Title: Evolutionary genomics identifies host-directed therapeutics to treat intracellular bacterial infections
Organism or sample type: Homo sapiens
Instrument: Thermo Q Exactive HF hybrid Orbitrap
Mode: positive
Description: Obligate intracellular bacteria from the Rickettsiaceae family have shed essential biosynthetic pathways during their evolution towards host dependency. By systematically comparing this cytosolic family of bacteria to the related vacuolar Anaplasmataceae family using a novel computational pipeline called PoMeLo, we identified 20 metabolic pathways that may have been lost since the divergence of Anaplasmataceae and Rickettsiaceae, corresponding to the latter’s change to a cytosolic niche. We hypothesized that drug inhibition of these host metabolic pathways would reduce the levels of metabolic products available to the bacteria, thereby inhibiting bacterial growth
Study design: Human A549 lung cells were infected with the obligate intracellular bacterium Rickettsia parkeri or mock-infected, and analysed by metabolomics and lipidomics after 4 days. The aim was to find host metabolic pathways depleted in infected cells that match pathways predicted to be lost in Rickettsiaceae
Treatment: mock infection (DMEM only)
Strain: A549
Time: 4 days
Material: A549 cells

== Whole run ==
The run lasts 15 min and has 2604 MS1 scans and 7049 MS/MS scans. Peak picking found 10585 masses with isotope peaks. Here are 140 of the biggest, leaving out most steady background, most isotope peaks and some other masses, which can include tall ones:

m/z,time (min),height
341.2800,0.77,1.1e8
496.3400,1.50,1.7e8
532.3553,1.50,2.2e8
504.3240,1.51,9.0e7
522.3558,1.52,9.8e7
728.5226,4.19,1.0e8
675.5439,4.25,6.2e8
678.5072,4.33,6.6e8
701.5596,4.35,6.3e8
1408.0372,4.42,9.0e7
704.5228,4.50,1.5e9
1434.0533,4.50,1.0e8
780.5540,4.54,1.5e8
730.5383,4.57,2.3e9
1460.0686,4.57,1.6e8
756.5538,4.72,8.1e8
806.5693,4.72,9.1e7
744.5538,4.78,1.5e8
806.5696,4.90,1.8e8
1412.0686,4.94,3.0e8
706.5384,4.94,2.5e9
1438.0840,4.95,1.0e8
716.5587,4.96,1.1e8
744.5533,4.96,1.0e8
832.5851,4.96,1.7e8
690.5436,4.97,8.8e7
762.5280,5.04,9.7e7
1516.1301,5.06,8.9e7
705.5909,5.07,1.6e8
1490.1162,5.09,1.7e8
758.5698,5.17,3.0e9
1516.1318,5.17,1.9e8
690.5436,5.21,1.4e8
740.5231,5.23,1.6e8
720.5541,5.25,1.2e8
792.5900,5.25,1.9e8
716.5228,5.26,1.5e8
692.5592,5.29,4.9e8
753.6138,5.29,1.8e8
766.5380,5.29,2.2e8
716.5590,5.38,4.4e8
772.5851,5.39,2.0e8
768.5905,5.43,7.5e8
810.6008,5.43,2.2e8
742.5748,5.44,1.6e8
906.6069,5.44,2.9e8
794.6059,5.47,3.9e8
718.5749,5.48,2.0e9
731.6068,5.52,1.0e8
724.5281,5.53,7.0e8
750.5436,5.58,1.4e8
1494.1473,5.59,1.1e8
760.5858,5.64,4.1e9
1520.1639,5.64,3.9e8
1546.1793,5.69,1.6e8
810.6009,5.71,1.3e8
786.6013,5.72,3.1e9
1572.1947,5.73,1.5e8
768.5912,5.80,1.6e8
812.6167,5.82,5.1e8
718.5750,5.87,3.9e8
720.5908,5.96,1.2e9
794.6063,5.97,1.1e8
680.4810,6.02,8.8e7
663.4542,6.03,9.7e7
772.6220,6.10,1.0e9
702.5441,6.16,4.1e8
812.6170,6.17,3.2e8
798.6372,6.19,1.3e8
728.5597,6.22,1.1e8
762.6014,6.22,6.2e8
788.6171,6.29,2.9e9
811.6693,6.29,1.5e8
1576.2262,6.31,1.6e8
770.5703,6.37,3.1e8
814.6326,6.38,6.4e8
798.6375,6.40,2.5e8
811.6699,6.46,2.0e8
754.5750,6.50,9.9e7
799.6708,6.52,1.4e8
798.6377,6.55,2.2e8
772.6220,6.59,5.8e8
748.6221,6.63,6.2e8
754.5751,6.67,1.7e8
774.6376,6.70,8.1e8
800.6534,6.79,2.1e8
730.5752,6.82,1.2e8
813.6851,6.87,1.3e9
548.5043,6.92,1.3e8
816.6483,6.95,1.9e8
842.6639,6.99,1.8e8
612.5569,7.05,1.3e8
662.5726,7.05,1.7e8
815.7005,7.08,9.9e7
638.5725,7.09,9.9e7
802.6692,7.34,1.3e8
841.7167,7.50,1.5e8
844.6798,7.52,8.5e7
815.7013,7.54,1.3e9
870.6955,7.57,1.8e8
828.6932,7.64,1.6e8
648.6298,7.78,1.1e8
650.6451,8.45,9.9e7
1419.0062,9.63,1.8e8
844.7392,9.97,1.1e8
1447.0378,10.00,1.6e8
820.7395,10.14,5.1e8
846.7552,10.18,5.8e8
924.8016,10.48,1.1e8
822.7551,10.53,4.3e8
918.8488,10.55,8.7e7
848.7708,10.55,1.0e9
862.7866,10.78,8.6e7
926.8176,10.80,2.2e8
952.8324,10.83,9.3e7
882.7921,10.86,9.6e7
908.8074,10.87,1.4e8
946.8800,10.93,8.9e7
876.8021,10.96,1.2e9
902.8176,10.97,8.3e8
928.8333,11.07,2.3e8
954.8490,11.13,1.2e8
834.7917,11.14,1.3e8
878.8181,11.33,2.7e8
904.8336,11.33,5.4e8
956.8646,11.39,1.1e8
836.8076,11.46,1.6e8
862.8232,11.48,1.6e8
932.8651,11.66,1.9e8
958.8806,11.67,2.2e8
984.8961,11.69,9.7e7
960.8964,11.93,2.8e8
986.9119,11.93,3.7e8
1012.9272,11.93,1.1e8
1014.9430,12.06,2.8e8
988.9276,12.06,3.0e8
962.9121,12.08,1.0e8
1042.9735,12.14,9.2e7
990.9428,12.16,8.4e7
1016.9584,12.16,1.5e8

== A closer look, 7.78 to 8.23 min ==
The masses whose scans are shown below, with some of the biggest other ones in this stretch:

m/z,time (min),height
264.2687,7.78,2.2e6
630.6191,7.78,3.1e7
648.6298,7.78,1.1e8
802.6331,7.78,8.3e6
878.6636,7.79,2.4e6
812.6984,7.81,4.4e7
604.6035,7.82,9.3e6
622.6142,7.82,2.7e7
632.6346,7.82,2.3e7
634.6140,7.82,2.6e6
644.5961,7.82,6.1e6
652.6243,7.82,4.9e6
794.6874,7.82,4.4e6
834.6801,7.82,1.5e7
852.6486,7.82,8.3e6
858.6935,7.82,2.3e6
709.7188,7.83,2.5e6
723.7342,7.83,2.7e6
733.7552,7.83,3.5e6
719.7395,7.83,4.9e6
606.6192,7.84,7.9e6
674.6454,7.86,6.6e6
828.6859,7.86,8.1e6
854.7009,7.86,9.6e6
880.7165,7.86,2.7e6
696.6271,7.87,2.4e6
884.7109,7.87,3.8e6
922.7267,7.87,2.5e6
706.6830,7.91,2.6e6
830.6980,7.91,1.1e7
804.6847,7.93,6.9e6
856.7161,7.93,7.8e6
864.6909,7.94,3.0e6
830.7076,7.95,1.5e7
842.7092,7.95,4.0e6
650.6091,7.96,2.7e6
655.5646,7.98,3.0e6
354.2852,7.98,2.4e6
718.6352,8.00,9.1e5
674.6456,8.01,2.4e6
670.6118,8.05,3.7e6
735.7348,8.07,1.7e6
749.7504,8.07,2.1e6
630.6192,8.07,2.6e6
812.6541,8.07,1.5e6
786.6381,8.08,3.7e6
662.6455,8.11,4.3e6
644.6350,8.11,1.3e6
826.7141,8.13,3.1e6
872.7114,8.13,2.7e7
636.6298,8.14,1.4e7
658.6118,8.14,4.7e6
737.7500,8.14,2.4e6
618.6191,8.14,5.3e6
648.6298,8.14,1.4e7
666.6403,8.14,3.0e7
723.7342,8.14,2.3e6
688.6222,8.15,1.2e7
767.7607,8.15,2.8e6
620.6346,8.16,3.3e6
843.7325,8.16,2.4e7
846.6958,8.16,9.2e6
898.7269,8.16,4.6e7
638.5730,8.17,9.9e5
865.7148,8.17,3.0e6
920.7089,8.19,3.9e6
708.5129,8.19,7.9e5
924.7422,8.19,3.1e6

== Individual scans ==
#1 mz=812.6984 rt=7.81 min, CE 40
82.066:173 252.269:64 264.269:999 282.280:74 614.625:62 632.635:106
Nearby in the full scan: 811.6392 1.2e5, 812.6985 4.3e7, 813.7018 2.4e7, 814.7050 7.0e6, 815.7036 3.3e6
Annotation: Lipid: HexCer 18:1;O2/24:0 (C48H93NO8, [M+H]+).
Peaks: 82.066 = C5H8N+

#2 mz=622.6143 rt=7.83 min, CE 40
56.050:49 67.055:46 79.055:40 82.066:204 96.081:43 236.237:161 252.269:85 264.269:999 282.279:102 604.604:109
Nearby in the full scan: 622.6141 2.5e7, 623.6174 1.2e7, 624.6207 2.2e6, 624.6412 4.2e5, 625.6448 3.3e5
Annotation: Fragments are those of a ceramide. Mass fits Cer 18:1;O2/22:0, C40H79NO3, as [M+H]+.
Peaks: 96.081 = C6H10N+ | 82.066 = C5H8N+ | 79.055 = C6H7+ | 67.055 = C5H7+ | 56.050 = C3H6N+

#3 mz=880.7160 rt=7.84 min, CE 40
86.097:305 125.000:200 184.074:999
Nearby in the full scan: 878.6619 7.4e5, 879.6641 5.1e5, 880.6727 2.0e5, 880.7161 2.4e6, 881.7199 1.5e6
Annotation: Lipid: PC O-44:4 (C52H98NO7P, [M+H]+).
Peaks: 184.074 = C5H15NO4P+ | 125.000 = C2H6O4P+ | 86.097 = C5H12N+

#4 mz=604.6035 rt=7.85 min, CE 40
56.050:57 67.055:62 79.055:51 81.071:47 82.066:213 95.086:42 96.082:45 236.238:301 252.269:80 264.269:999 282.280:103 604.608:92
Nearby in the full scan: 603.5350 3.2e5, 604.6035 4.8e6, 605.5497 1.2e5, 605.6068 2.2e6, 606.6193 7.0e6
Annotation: Appears at about the same time as scan 2, and together they fit one molecule, C40H79NO3, as [M+H]+ there and [M+H-H2O]+ here. Fragments are those of a ceramide. Mass fits Cer 40:1;O2, C40H79NO3, as [M+H-H2O]+.
Peaks: 604.608 = precursor | 96.082 = C6H10N+ | 95.086 = C7H11+ | 82.066 = C5H8N+ | 81.071 = C6H9+ | 79.055 = C6H7+ | 67.055 = C5H7+ | 56.050 = C3H6N+

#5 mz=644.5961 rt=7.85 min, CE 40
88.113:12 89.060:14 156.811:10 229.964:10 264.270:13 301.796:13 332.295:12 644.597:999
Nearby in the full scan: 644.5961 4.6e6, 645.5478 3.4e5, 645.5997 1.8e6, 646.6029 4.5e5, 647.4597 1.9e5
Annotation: Elutes with scan 2, and the two masses fit one molecule, C40H79NO3, as [M+H]+ there and [M+Na]+ here. [M+Na]+ of Cer 40:1;O2, C40H79NO3. This ion alone may not settle the call. (p = 0.90).
Peaks: 644.597 = precursor | 332.295 = C20H39NNaO+ | 264.270 = C18H34N+ | 88.113 = C5H14N+

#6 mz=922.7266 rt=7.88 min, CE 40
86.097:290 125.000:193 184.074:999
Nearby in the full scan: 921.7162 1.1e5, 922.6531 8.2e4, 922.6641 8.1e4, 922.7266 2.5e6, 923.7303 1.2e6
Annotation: PC 46:4, C54H100NO8P, [M+H]+; phosphatidylcholine by its class-specific fragments.
Peaks: 184.074 = C5H15NO4P+ | 125.000 = C2H6O4P+ | 86.097 = C5H12N+

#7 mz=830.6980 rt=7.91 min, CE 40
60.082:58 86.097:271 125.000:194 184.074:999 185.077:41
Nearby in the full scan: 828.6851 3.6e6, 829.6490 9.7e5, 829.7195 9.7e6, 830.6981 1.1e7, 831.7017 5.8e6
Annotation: Level 3: PC O-40:1 | C48H96NO7P | [M+H]+. Sum composition; the individual chains are not resolved.
Peaks: 184.074 = C5H15NO4P+ | 125.000 = C2H6O4P+ | 86.097 = C5H12N+ | 60.082 = C3H10N+

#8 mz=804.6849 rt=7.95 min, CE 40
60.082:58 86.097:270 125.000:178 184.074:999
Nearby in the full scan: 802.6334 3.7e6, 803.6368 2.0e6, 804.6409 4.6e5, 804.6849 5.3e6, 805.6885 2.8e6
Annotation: Level 3: PC O-38:0 | C46H94NO7P | [M+H]+.
Peaks: 184.074 = C5H15NO4P+ | 125.000 = C2H6O4P+ | 86.097 = C5H12N+ | 60.082 = C3H10N+

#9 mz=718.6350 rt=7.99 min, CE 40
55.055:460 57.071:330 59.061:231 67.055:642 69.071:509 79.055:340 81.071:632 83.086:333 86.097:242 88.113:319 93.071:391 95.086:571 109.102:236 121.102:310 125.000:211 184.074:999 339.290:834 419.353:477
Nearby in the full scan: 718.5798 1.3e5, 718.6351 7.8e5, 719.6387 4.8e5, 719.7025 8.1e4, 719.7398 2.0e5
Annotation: Precursor ion composition C45H84NO5+; no structure assigned.
Peaks: 121.102 = C9H13+ | 109.102 = C8H13+ | 95.086 = C7H11+ | 93.071 = C7H9+ | 83.086 = C6H11+ | 81.071 = C6H9+ | 79.055 = C6H7+ | 69.071 = C5H9+ | 67.055 = C5H7+ | 57.071 = C4H9+ | 55.055 = C4H7+

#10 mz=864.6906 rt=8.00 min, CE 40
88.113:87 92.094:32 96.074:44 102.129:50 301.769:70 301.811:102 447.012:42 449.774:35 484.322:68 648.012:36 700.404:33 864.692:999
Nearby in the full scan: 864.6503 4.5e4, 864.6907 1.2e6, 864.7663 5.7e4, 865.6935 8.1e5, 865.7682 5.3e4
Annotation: Ion formula C49H95NNaO9+; adduct and structure open. This ion alone may not settle the call.

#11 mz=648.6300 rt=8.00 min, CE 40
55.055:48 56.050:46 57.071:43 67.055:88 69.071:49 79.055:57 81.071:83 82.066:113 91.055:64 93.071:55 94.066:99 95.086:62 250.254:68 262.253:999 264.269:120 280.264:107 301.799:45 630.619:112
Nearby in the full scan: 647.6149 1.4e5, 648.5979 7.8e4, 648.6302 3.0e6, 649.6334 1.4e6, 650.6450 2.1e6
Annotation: Ion formula C42H82NO3+; adduct and structure open.

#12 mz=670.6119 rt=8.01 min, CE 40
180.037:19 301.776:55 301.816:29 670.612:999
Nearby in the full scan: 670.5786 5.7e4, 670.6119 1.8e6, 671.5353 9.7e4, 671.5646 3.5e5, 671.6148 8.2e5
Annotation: Ion formula C42H81NNaO3+; adduct and structure open. This ion alone may not settle the call.

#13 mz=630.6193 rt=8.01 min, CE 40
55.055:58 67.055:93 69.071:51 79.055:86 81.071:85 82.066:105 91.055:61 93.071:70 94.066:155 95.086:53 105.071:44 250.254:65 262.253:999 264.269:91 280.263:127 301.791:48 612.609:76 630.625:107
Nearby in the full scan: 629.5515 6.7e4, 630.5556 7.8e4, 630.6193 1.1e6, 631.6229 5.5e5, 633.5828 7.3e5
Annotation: Ion formula C42H80NO2+; adduct and structure open.

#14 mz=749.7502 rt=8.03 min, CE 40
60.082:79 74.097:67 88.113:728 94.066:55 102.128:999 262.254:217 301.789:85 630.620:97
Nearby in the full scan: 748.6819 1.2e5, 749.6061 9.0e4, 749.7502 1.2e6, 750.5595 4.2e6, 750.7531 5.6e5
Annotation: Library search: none. Tentative formulas, best first: C48H97N2O3+, score 0.40. Fragments with one fitting formula: 102.128 C6H16N+, 94.066 C6H8N+, 88.113 C5H14N+, 74.097 C4H12N+, 60.082 C3H10N+.

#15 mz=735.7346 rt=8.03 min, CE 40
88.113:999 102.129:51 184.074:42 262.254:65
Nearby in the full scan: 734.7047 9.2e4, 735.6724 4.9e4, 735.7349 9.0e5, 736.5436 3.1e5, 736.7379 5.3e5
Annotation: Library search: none. Tentative formulas, best first: C47H95N2O3+, score 0.53. If right, neutral C47H94N2O3, [M+H]+. If C47H95N2O3+: assigned product ions: 102.129 C6H16N+, 88.113 C5H14N+.

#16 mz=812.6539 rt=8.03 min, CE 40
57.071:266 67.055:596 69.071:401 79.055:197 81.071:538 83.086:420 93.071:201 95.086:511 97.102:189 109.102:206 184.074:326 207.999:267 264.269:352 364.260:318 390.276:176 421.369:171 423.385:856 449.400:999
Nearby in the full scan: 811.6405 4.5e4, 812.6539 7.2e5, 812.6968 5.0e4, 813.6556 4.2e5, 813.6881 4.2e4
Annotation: Best ion formula, uncertain: C47H91NO7P+. (p = 0.77).
Peaks: 423.385 = C27H51O3+ | 184.074 = C5H15NO4P+ | 109.102 = C8H13+ | 97.102 = C7H13+ | 95.086 = C7H11+ | 93.071 = C7H9+ | 83.086 = C6H11+ | 81.071 = C6H9+ | 79.055 = C6H7+ | 69.071 = C5H9+ | 67.055 = C5H7+ | 57.071 = C4H9+

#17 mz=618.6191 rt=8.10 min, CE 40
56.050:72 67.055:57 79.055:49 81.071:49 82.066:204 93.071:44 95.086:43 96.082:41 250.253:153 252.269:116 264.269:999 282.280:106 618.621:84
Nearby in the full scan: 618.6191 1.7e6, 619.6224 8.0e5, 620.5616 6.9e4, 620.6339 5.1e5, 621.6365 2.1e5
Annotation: Lipid: Cer 18:1;O2/23:0 (C41H81NO3, [M+H-H2O]+).
Peaks: 618.621 = precursor | 96.082 = C6H10N+ | 95.086 = C7H11+ | 93.071 = C7H9+ | 82.066 = C5H8N+ | 81.071 = C6H9+ | 79.055 = C6H7+ | 67.055 = C5H7+ | 56.050 = C3H6N+

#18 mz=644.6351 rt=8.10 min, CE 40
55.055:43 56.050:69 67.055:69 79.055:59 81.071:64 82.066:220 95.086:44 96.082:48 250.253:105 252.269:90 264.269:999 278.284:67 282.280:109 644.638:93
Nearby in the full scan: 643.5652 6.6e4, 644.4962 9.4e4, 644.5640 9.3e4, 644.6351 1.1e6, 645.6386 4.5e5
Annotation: Cer 18:1;O2/25:1, C43H83NO3, [M+H-H2O]+; ceramide by its class-specific fragments.
Peaks: 644.638 = precursor | 96.082 = C6H10N+ | 95.086 = C7H11+ | 82.066 = C5H8N+ | 81.071 = C6H9+ | 79.055 = C6H7+ | 67.055 = C5H7+ | 56.050 = C3H6N+ | 55.055 = C4H7+

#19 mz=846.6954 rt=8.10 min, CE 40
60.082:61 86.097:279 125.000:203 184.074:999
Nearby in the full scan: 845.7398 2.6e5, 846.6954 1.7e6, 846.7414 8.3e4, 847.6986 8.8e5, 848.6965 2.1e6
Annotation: Fragments are those of a phosphatidylcholine. Mass fits PC 40:0, C48H96NO8P, as [M+H]+.
Peaks: 184.074 = C5H15NO4P+ | 125.000 = C2H6O4P+ | 86.097 = C5H12N+ | 60.082 = C3H10N+

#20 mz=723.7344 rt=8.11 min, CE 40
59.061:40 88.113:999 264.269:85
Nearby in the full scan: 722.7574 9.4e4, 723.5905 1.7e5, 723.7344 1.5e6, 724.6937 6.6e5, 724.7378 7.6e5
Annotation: C46H95N2O3+ fits the precursor's mass; [M+H]+ of C46H94N2O3. Structure not assigned.
Peaks: 88.113 = C5H14N+ | 59.061 = C2H7N2+

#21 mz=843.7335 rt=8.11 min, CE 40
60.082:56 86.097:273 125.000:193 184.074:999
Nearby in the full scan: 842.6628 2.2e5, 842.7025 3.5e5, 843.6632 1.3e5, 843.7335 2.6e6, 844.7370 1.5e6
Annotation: Fragments are those of a sphingomyelin. Mass fits SM 44:1;O2, C49H99N2O6P, as [M+H]+.
Peaks: 184.074 = C5H15NO4P+ | 125.000 = C2H6O4P+ | 86.097 = C5H12N+ | 60.082 = C3H10N+

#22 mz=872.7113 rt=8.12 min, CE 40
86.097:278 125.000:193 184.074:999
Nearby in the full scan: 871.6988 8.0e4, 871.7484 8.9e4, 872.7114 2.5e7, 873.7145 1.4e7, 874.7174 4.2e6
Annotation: PC 42:1, C50H98NO8P, [M+H]+; phosphatidylcholine by its class-specific fragments.
Peaks: 184.074 = C5H15NO4P+ | 125.000 = C2H6O4P+ | 86.097 = C5H12N+

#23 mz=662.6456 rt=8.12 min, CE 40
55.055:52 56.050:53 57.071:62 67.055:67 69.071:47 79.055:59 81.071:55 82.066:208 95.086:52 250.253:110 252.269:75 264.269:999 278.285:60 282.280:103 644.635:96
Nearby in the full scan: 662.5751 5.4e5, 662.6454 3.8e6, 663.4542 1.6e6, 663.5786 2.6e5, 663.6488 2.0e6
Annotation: Elutes with scan 18, and together they fit one molecule, C43H83NO3, as [M+H-H2O]+ there and [M+H]+ here. Cer 18:1;O2/25:1, C43H83NO3, [M+H]+; ceramide by its class-specific fragments. Double-bond positions are not determined.
Peaks: 95.086 = C7H11+ | 82.066 = C5H8N+ | 81.071 = C6H9+ | 79.055 = C6H7+ | 69.071 = C5H9+ | 67.055 = C5H7+ | 57.071 = C4H9+ | 56.050 = C3H6N+ | 55.055 = C4H7+

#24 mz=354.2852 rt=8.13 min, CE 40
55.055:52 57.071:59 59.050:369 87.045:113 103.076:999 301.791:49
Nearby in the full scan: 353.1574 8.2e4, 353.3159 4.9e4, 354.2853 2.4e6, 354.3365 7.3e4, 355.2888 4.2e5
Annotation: Likely formula C17H36O6 ([M+NH4]+, ion C17H40NO6+). (p = 0.95). Likely class: Organooxygen compounds.
Structure candidates for C17H36O6 [M+NH4]+, most likely first: 38% CCCCOCCOCCOCOCCOCCOCCCC | 62% not listed
Peaks: 103.076 = C5H11O2+ | 87.045 = C4H7O2+ | 59.050 = C3H7O+ | 57.071 = C4H9+ | 55.055 = C4H7+

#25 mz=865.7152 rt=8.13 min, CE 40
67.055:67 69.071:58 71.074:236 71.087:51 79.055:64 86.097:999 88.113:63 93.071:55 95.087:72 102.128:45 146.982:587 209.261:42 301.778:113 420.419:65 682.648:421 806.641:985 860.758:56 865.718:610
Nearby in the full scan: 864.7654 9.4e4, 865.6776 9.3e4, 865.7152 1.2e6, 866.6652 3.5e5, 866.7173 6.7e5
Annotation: Elutes with scan 21, and together they fit one molecule, C49H99N2O6P, as [M+H]+ there and [M+Na]+ here. [M+Na]+ of SM 44:1;O2, C49H99N2O6P. This ion alone may not settle the call. (p = 0.91).
Peaks: 865.718 = precursor | 146.982 = C2H5NaO4P+ | 102.128 = C6H16N+ | 95.087 = C7H11+ | 93.071 = C7H9+ | 88.113 = C5H14N+ | 86.097 = C5H12N+ | 79.055 = C6H7+ | 71.087 = C5H11+ | 69.071 = C5H9+ | 67.055 = C5H7+

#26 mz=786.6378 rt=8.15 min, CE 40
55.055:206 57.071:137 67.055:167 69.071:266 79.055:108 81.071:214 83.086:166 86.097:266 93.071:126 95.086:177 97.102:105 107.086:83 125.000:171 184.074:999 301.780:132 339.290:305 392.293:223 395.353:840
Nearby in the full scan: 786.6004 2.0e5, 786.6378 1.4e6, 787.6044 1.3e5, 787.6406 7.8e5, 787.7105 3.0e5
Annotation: Ion formula C45H89NO7P+; adduct and structure open. (p = 0.98). Likely class: Glycerophospholipids.
Peaks: 184.074 = C5H15NO4P+ | 125.000 = C2H6O4P+ | 107.086 = C8H11+ | 97.102 = C7H13+ | 95.086 = C7H11+ | 93.071 = C7H9+ | 86.097 = C5H12N+ | 83.086 = C6H11+ | 81.071 = C6H9+ | 79.055 = C6H7+ | 69.071 = C5H9+ | 67.055 = C5H7+ | 57.071 = C4H9+ | 55.055 = C4H7+

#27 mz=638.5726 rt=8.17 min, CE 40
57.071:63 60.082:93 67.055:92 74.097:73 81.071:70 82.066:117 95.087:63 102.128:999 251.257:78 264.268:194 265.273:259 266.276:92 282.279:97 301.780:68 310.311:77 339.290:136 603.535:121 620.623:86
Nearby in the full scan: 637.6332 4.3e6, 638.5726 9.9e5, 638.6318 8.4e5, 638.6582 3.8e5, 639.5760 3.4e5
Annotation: Best ion formula, uncertain: C39H76NO5+. (p = 0.74) Likely class: Glycerolipids. The spectrum may be mixed.
Peaks: 339.290 = C21H39O3+ | 310.311 = C20H40NO+ | 95.087 = C7H11+ | 81.071 = C6H9+ | 67.055 = C5H7+ | 57.071 = C4H9+

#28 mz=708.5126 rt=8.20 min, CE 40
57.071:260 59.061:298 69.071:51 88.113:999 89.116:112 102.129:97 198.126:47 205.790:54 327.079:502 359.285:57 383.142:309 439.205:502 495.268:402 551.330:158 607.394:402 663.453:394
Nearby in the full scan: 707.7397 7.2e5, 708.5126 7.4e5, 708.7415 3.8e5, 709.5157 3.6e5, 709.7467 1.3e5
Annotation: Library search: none. No formula scored well. Fragments with one fitting formula: 102.129 C6H16N+, 88.113 C5H14N+, 69.071 C5H9+, 57.071 C4H9+.

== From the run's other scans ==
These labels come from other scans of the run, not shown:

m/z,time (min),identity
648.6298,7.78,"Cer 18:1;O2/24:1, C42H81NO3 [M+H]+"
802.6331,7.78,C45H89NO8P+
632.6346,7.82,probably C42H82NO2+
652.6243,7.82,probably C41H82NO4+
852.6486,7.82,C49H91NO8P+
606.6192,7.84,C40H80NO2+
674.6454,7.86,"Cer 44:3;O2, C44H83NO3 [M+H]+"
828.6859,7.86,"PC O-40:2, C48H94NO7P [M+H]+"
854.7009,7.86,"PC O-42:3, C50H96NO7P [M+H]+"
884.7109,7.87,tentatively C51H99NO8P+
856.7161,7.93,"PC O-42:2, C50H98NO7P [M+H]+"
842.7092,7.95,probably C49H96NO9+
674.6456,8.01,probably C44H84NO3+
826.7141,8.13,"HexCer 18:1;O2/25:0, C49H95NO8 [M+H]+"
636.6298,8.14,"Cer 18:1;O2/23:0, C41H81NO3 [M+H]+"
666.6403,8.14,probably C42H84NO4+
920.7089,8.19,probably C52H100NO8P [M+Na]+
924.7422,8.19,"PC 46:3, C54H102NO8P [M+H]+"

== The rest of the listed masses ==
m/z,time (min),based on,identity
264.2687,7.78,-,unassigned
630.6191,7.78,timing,probably [M+H-H2O]+ of the molecule that gives 648.6298 (Cer 18:1;O2/24:1)
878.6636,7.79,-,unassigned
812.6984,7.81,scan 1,"HexCer 18:1;O2/24:0, C48H93NO8 [M+H]+"
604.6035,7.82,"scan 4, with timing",probably [M+H-H2O]+ of the molecule that gives 622.6142 (Cer 18:1;O2/22:0)
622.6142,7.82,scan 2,"Cer 18:1;O2/22:0, C40H79NO3 [M+H]+"
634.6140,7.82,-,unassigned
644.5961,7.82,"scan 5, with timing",probably [M+Na]+ of the molecule that gives 622.6142 (Cer 18:1;O2/22:0)
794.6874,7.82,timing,probably [M+H-H2O]+ of the molecule that gives 812.6984 (HexCer 18:1;O2/24:0)
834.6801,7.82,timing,probably [M+Na]+ of the molecule that gives 812.6984 (HexCer 18:1;O2/24:0)
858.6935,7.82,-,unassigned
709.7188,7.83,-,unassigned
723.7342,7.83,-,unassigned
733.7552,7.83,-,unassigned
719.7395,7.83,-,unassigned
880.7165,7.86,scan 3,"PC O-44:4, C52H98NO7P [M+H]+"
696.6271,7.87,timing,probably [M+Na]+ of the molecule that gives 674.6454 (Cer 44:3;O2)
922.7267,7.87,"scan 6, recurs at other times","PC 46:4, C54H100NO8P [M+H]+ (perhaps background, or a peak's tail)"
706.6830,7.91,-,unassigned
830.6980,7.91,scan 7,"PC O-40:1, C48H96NO7P [M+H]+"
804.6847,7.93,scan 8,"PC O-38:0, C46H94NO7P [M+H]+"
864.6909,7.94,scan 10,probably C49H95NNaO9+
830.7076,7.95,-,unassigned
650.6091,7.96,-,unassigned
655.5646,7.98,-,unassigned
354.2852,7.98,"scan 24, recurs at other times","probably C17H36O6 [M+NH4]+ (perhaps background, or a peak's tail)"
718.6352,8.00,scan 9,C45H84NO5+
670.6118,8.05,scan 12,probably C42H81NNaO3+
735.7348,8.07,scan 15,unassigned
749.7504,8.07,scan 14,unassigned
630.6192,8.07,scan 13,probably C42H80NO2+
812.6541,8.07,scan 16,tentatively C47H91NO7P+
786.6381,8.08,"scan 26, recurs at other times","C45H89NO7P+ (perhaps background, or a peak's tail)"
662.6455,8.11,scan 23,"Cer 18:1;O2/25:1, C43H83NO3 [M+H]+"
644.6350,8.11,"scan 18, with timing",probably [M+H-H2O]+ of the molecule that gives 662.6455 (Cer 18:1;O2/25:1)
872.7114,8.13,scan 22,"PC 42:1, C50H98NO8P [M+H]+"
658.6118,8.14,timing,probably [M+Na]+ of the molecule that gives 636.6298 (Cer 18:1;O2/23:0)
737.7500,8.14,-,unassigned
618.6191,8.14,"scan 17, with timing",probably [M+H-H2O]+ of the molecule that gives 636.6298 (Cer 18:1;O2/23:0)
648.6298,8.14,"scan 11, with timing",probably [M+H-H2O]+ of the molecule that gives 666.6403 (C42H83NO4)
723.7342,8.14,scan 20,probably C46H94N2O3 [M+H]+
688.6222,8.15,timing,probably [M+Na]+ of the molecule that gives 666.6403 (C42H83NO4)
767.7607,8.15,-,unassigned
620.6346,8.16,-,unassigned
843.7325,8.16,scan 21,"SM 44:1;O2, C49H99N2O6P [M+H]+"
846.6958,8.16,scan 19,"PC 40:0, C48H96NO8P [M+H]+"
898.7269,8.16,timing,probably [M+H]+ of the molecule that gives 920.7089 (C52H100NO8P)
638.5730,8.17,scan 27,tentatively C39H76NO5+ (the spectrum may be mixed)
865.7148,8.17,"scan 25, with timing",probably [M+Na]+ of the molecule that gives 843.7325 (SM 44:1;O2)
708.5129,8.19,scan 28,unassigned

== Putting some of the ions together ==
- At 7.78 min, 2 masses probably come from one molecule, Cer 18:1;O2/24:1 (C42H81NO3): 648.6298 [M+H]+ and 630.6191 [M+H-H2O]+.
- At 7.81 min, 3 masses probably come from one molecule, HexCer 18:1;O2/24:0 (C48H93NO8): 812.6984 [M+H]+, 834.6801 [M+Na]+ and 794.6874 [M+H-H2O]+.
- At 7.82 min, 3 masses probably come from one molecule, Cer 18:1;O2/22:0 (C40H79NO3): 622.6142 [M+H]+, 644.5961 [M+Na]+ and 604.6035 [M+H-H2O]+.
- At 7.86 min, 2 masses probably come from one molecule, Cer 44:3;O2 (C44H83NO3): 674.6454 [M+H]+ and 696.6271 [M+Na]+.
- At 8.11 min, 2 masses probably come from one molecule, Cer 18:1;O2/25:1 (C43H83NO3): 662.6455 [M+H]+ and 644.6350 [M+H-H2O]+.
- At 8.14 min, 3 masses probably come from one molecule, Cer 18:1;O2/23:0 (C41H81NO3): 636.6298 [M+H]+, 658.6118 [M+Na]+ and 618.6191 [M+H-H2O]+.
- At 8.14 min, 3 masses probably come from one molecule, C42H83NO4: 666.6403 [M+H]+, 688.6222 [M+Na]+ and 648.6298 [M+H-H2O]+.
- At 8.16 min, 2 masses probably come from one molecule, SM 44:1;O2 (C49H99N2O6P): 843.7325 [M+H]+ and 865.7148 [M+Na]+.
- At 8.19 min, 2 masses probably come from one molecule, C52H100NO8P: 920.7089 [M+Na]+ and 898.7269 [M+H]+.